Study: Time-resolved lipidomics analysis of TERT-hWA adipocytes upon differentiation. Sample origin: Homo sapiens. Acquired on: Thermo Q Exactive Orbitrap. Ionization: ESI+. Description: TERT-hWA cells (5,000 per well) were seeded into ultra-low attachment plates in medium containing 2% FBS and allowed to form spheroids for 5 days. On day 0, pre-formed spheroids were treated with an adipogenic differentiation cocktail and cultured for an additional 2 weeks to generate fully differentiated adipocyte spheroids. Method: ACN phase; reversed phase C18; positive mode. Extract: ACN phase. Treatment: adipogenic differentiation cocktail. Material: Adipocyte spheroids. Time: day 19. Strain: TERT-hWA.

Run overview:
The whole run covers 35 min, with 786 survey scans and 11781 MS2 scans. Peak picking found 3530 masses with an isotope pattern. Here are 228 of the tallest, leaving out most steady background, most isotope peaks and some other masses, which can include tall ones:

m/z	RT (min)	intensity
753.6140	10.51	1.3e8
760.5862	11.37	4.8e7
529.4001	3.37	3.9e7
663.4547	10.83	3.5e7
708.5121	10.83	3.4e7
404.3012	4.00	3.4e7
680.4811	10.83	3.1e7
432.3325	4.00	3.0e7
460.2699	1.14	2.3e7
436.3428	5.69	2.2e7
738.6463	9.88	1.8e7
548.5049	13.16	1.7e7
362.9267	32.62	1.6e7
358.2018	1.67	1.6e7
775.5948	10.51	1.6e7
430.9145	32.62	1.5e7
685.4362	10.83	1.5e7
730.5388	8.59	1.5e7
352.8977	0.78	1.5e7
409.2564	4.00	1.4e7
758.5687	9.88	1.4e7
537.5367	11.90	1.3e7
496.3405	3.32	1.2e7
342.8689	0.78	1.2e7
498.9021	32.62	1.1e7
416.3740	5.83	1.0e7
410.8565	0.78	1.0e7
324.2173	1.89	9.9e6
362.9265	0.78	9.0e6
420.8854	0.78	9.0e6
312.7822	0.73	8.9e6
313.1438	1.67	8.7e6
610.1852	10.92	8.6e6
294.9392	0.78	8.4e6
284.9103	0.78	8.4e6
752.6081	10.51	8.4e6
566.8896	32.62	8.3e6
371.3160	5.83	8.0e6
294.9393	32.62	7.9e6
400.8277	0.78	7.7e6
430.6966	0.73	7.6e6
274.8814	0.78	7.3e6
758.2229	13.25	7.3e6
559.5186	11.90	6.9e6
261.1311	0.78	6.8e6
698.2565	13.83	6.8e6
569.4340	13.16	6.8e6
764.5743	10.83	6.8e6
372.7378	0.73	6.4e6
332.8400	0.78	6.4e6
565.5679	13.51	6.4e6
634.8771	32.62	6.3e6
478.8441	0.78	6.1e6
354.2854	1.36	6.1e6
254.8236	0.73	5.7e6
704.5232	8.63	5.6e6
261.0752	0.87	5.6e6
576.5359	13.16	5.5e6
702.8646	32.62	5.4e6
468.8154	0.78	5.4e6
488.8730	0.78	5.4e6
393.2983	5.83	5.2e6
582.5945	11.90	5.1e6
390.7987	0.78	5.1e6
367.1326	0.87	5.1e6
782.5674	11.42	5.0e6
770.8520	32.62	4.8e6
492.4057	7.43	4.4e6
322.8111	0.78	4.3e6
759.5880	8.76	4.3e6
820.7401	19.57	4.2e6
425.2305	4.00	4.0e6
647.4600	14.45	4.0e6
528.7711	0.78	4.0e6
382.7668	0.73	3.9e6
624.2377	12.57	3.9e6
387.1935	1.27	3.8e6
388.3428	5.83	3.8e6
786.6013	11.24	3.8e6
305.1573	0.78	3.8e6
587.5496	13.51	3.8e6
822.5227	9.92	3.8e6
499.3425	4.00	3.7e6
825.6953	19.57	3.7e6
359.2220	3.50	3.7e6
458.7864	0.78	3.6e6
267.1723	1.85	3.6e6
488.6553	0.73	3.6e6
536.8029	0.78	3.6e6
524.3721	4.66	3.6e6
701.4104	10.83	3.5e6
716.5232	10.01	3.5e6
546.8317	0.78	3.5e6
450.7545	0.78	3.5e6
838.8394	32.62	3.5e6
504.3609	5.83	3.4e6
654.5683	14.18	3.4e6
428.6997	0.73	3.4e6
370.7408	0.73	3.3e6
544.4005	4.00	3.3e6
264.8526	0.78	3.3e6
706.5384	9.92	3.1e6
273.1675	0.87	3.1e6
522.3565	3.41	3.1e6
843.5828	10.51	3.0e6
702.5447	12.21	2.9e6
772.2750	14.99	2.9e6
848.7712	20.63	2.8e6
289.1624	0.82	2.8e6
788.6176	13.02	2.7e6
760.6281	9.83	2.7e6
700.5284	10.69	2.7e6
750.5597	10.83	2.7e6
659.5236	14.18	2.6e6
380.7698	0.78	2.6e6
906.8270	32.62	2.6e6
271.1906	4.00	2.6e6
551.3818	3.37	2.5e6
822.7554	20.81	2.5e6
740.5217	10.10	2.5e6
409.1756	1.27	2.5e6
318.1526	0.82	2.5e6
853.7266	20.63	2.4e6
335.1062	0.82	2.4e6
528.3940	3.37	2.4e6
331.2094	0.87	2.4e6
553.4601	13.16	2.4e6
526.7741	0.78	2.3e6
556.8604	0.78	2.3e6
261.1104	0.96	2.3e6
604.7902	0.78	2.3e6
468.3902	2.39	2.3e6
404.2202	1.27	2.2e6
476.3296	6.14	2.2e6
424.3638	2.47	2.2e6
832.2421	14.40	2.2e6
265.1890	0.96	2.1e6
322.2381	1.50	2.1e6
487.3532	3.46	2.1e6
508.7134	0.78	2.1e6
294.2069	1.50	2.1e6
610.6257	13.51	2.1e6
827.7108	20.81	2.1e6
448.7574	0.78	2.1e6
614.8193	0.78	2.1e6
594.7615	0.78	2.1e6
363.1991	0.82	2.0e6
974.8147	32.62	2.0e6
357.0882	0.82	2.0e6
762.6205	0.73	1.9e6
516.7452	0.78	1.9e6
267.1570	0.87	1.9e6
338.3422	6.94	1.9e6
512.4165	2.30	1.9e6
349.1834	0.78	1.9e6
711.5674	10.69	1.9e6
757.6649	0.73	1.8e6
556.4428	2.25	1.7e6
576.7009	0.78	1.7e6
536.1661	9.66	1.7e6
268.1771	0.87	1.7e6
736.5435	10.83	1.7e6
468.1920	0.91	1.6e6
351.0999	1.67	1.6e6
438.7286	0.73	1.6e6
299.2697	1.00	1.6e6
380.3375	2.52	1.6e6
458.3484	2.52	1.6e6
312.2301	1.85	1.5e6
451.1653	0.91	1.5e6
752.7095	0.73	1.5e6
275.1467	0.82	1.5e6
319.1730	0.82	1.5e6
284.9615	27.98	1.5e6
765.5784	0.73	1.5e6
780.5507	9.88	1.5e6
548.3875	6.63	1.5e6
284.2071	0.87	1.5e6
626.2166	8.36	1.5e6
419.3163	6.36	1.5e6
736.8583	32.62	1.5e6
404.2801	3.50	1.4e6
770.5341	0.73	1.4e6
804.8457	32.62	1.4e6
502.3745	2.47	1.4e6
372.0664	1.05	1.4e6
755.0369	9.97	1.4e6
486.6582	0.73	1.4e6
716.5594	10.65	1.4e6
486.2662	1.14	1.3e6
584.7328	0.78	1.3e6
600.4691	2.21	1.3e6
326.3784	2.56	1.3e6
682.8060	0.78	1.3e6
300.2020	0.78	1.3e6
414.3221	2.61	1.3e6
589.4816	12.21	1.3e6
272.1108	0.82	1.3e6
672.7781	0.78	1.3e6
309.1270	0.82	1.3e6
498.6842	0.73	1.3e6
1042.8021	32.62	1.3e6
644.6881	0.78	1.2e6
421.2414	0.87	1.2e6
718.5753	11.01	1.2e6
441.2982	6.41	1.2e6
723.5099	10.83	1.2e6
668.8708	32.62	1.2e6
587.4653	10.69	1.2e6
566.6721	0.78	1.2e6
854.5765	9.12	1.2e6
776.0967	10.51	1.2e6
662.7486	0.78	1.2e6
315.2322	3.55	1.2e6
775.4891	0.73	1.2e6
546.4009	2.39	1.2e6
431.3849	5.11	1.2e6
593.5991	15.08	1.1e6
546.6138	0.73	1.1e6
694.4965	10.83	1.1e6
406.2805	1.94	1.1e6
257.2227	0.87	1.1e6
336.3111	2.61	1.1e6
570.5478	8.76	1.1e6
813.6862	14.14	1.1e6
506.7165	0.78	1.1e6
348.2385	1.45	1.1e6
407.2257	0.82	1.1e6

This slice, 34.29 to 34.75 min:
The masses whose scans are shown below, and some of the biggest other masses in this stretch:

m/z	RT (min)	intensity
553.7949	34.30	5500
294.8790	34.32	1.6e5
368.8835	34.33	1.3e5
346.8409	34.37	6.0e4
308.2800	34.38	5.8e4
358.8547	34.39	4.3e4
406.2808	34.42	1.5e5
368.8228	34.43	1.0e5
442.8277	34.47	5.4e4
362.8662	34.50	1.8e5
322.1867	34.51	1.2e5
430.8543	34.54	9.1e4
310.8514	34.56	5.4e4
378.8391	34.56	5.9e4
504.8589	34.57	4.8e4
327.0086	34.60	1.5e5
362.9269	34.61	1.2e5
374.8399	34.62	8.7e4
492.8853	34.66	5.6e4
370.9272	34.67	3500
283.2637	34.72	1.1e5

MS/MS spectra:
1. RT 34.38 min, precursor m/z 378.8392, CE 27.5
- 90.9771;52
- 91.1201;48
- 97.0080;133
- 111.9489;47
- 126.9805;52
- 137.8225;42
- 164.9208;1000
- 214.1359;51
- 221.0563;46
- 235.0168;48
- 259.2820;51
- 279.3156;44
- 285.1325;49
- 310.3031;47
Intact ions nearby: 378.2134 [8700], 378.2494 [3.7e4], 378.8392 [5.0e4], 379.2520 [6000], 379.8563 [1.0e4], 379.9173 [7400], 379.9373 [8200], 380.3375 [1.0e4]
Likely inorganic or metal-containing ion. This scan alone may not settle the call. Confidence 0.78.

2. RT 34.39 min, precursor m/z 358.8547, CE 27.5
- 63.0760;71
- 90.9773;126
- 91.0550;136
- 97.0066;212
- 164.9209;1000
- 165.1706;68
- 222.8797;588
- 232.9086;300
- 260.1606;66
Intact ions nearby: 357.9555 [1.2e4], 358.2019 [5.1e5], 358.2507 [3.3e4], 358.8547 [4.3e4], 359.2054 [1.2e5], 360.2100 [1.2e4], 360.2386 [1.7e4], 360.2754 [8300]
Likely inorganic or metal-containing ion. Confidence 0.80. The spectrum may be mixed.

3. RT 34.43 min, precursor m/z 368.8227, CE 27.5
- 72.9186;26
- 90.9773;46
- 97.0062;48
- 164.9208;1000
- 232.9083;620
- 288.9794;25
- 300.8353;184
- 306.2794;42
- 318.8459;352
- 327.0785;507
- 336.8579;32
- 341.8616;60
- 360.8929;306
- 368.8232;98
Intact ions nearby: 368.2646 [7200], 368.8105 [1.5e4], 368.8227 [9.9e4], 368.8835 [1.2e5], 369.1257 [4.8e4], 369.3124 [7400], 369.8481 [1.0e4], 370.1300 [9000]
Likely inorganic or metal-containing ion. Confidence 0.80. The spectrum may be mixed.

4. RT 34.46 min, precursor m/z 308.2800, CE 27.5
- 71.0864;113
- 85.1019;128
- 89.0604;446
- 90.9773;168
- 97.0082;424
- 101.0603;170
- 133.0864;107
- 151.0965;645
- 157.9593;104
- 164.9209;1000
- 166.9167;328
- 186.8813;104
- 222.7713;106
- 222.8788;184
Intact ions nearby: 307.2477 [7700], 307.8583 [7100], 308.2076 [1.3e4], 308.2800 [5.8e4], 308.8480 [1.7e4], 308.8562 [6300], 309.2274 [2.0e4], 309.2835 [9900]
Tentative composition C16H38NO4+. This spectrum alone may not be enough to confirm it. Some main peaks are unassigned, so the spectrum may be mixed.

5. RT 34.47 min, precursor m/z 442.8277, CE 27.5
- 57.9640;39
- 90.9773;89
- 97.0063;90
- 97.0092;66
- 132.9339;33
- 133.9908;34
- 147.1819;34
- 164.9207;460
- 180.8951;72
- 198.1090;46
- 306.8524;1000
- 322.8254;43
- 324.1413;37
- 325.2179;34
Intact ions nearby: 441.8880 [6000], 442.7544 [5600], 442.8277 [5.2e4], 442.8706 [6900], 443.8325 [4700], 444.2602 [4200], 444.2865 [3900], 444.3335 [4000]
Likely inorganic or metal-containing ion. Confidence 0.80.

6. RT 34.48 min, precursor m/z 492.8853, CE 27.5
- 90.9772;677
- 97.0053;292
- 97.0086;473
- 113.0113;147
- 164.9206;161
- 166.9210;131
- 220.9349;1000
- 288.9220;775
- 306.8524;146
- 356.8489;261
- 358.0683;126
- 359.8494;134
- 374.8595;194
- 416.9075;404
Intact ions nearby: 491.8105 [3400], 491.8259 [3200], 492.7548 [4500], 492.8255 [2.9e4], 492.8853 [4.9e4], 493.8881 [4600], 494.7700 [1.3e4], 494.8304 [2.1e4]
Likely inorganic or metal-containing ion. Confidence 0.80.

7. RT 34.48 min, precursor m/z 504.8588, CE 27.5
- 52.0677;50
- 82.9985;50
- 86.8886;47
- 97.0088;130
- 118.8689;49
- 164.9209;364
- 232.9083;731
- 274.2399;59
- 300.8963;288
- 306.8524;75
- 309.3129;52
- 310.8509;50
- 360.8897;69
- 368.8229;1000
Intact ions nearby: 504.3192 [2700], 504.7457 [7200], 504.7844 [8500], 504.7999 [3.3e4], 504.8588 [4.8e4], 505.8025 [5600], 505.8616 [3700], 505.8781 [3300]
Likely inorganic or metal-containing ion. This scan alone may not settle the call. Confidence 0.78. The spectrum may be mixed.

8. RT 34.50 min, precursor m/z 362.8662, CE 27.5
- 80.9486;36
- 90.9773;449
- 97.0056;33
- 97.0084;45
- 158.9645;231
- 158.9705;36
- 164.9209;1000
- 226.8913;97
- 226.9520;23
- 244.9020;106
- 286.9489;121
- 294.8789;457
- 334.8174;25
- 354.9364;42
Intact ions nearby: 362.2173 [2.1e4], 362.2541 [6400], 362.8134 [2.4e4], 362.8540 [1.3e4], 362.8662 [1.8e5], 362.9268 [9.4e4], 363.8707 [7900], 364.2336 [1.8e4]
Likely inorganic or metal-containing ion. Confidence 0.80.

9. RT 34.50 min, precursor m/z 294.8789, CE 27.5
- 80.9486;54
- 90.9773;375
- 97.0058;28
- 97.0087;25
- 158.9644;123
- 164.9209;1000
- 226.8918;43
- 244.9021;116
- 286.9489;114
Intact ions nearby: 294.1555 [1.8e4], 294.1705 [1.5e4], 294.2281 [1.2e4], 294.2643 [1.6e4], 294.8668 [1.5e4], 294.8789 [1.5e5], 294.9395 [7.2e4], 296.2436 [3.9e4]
Likely inorganic or metal-containing ion. Confidence 0.80.

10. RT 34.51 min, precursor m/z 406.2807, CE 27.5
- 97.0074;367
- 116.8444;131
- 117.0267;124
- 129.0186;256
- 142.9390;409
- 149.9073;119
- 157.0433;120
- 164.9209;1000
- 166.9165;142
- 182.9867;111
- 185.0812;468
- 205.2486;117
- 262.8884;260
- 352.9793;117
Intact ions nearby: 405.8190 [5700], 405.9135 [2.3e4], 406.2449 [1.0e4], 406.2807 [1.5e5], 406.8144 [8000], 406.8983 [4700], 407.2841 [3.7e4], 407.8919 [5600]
Tentative composition C20H40NO7+. This spectrum alone may not be enough to confirm it. Some main peaks are unassigned, so the spectrum may be mixed.

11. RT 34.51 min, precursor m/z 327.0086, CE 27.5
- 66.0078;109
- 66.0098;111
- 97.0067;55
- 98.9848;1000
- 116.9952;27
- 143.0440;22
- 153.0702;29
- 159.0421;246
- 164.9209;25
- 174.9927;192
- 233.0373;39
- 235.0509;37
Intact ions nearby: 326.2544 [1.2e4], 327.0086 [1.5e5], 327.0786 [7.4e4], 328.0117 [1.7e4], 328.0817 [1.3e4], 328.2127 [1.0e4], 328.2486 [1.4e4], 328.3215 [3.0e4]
Tentative composition C9H19Cl3O4P+.

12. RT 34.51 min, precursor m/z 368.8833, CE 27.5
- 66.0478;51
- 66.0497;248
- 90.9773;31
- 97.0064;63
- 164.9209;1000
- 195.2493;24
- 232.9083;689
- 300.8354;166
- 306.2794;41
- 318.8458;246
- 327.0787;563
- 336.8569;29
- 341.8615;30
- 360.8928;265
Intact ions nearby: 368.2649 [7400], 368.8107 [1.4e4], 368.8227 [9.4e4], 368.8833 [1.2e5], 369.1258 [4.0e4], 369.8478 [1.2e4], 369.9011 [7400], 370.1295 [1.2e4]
Likely inorganic or metal-containing ion. Confidence 0.80. The spectrum may be mixed.

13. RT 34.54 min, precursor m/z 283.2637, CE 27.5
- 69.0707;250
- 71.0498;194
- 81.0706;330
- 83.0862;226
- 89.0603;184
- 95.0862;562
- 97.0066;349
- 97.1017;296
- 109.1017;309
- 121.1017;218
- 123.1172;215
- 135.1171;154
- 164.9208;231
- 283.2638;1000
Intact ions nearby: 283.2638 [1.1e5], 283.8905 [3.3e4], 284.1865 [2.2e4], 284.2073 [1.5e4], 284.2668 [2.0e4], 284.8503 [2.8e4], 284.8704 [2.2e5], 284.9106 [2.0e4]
Ion C18H35O2+, likely [M+H]+ of C18H34O2; structure open. Confidence 0.78.
Peak formulas, by exact mass:
- m/z 69.0707 C5H9+
- m/z 71.0498 C4H7O+
- m/z 81.0706 C6H9+
- m/z 83.0862 C6H11+
- m/z 95.0862 C7H11+
- m/z 97.1017 C7H13+
- m/z 109.1017 C8H13+
- m/z 121.1017 C9H13+
- m/z 123.1172 C9H15+
- m/z 135.1171 C10H15+
- m/z 283.2638 C18H35O2+ precursor

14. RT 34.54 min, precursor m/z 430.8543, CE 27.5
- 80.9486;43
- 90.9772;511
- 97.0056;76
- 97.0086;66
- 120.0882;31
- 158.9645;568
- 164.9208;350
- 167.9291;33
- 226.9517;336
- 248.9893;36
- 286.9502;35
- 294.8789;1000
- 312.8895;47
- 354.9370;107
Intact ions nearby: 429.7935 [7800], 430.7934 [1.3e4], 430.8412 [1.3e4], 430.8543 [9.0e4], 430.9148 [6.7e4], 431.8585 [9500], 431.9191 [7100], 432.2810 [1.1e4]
Likely inorganic or metal-containing ion. Confidence 0.80. The spectrum may be mixed.

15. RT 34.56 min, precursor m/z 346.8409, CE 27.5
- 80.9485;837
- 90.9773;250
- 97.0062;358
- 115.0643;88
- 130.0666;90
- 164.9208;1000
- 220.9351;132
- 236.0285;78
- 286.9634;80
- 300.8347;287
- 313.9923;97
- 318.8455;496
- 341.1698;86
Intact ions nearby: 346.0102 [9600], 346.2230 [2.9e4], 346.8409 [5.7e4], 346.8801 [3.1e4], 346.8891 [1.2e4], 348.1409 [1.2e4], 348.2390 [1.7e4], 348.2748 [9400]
Likely inorganic or metal-containing ion. Confidence 0.80.

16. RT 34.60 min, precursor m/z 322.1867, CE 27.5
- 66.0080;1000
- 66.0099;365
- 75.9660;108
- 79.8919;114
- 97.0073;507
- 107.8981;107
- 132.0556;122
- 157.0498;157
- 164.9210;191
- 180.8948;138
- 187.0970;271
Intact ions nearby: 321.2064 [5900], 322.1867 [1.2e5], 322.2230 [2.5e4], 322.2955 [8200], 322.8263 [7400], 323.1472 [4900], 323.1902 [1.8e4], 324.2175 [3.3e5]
Low-mass fragments fit 132.0556 C7H6N3+.

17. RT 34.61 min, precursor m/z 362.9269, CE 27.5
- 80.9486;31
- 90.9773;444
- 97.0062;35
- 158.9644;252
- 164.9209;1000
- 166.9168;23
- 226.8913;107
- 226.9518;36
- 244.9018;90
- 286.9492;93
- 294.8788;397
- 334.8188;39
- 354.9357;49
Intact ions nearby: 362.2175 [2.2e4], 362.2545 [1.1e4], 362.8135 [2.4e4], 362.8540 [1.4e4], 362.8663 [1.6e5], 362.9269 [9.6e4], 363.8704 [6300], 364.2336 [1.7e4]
Likely salt cluster ion. Confidence 0.80. The spectrum may be mixed.

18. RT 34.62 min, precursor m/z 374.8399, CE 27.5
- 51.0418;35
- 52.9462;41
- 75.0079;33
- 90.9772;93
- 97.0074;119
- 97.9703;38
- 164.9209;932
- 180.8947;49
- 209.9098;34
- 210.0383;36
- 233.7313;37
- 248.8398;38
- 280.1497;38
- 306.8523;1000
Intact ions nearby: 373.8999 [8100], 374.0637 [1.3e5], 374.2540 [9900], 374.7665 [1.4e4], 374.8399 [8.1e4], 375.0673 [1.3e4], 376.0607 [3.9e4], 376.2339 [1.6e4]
Likely inorganic or metal-containing ion. Confidence 0.80.

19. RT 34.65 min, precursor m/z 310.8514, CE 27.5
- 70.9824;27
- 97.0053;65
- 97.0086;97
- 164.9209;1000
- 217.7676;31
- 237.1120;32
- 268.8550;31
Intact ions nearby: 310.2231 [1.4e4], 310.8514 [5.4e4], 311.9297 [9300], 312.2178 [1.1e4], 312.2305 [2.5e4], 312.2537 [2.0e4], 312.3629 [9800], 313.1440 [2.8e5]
Likely inorganic or metal-containing ion. This scan alone may not settle the call. Confidence 0.78.

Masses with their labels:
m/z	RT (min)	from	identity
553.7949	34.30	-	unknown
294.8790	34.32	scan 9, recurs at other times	probably an inorganic or metal-containing ion (perhaps background, or a peak's tail)
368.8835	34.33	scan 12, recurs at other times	probably an inorganic or metal-containing ion (perhaps background, or a peak's tail)
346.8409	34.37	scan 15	probably an inorganic or metal-containing ion
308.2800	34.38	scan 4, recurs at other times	tentatively C16H38NO4+ (the spectrum may be mixed) (perhaps background, or a peak's tail)
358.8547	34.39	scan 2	probably an inorganic or metal-containing ion
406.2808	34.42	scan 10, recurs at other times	tentatively C20H40NO7+ (the spectrum may be mixed) (perhaps background, or a peak's tail)
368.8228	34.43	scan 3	probably an inorganic or metal-containing ion
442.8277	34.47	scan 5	probably an inorganic or metal-containing ion
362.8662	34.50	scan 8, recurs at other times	probably an inorganic or metal-containing ion (perhaps background, or a peak's tail)
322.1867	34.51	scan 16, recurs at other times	unknown (perhaps background, or a peak's tail)
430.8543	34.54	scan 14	probably an inorganic or metal-containing ion
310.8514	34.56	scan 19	probably an inorganic or metal-containing ion
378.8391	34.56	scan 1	probably an inorganic or metal-containing ion
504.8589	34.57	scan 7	probably an inorganic or metal-containing ion
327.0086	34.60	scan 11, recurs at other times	tentatively C9H19Cl3O4P+ (perhaps background, or a peak's tail)
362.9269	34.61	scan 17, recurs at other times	probably a salt cluster ion (perhaps background, or a peak's tail)
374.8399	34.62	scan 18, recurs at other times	probably an inorganic or metal-containing ion (perhaps background, or a peak's tail)
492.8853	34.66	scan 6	probably an inorganic or metal-containing ion
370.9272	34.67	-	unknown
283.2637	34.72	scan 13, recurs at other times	probably C18H34O2 [M+H]+ (perhaps background, or a peak's tail)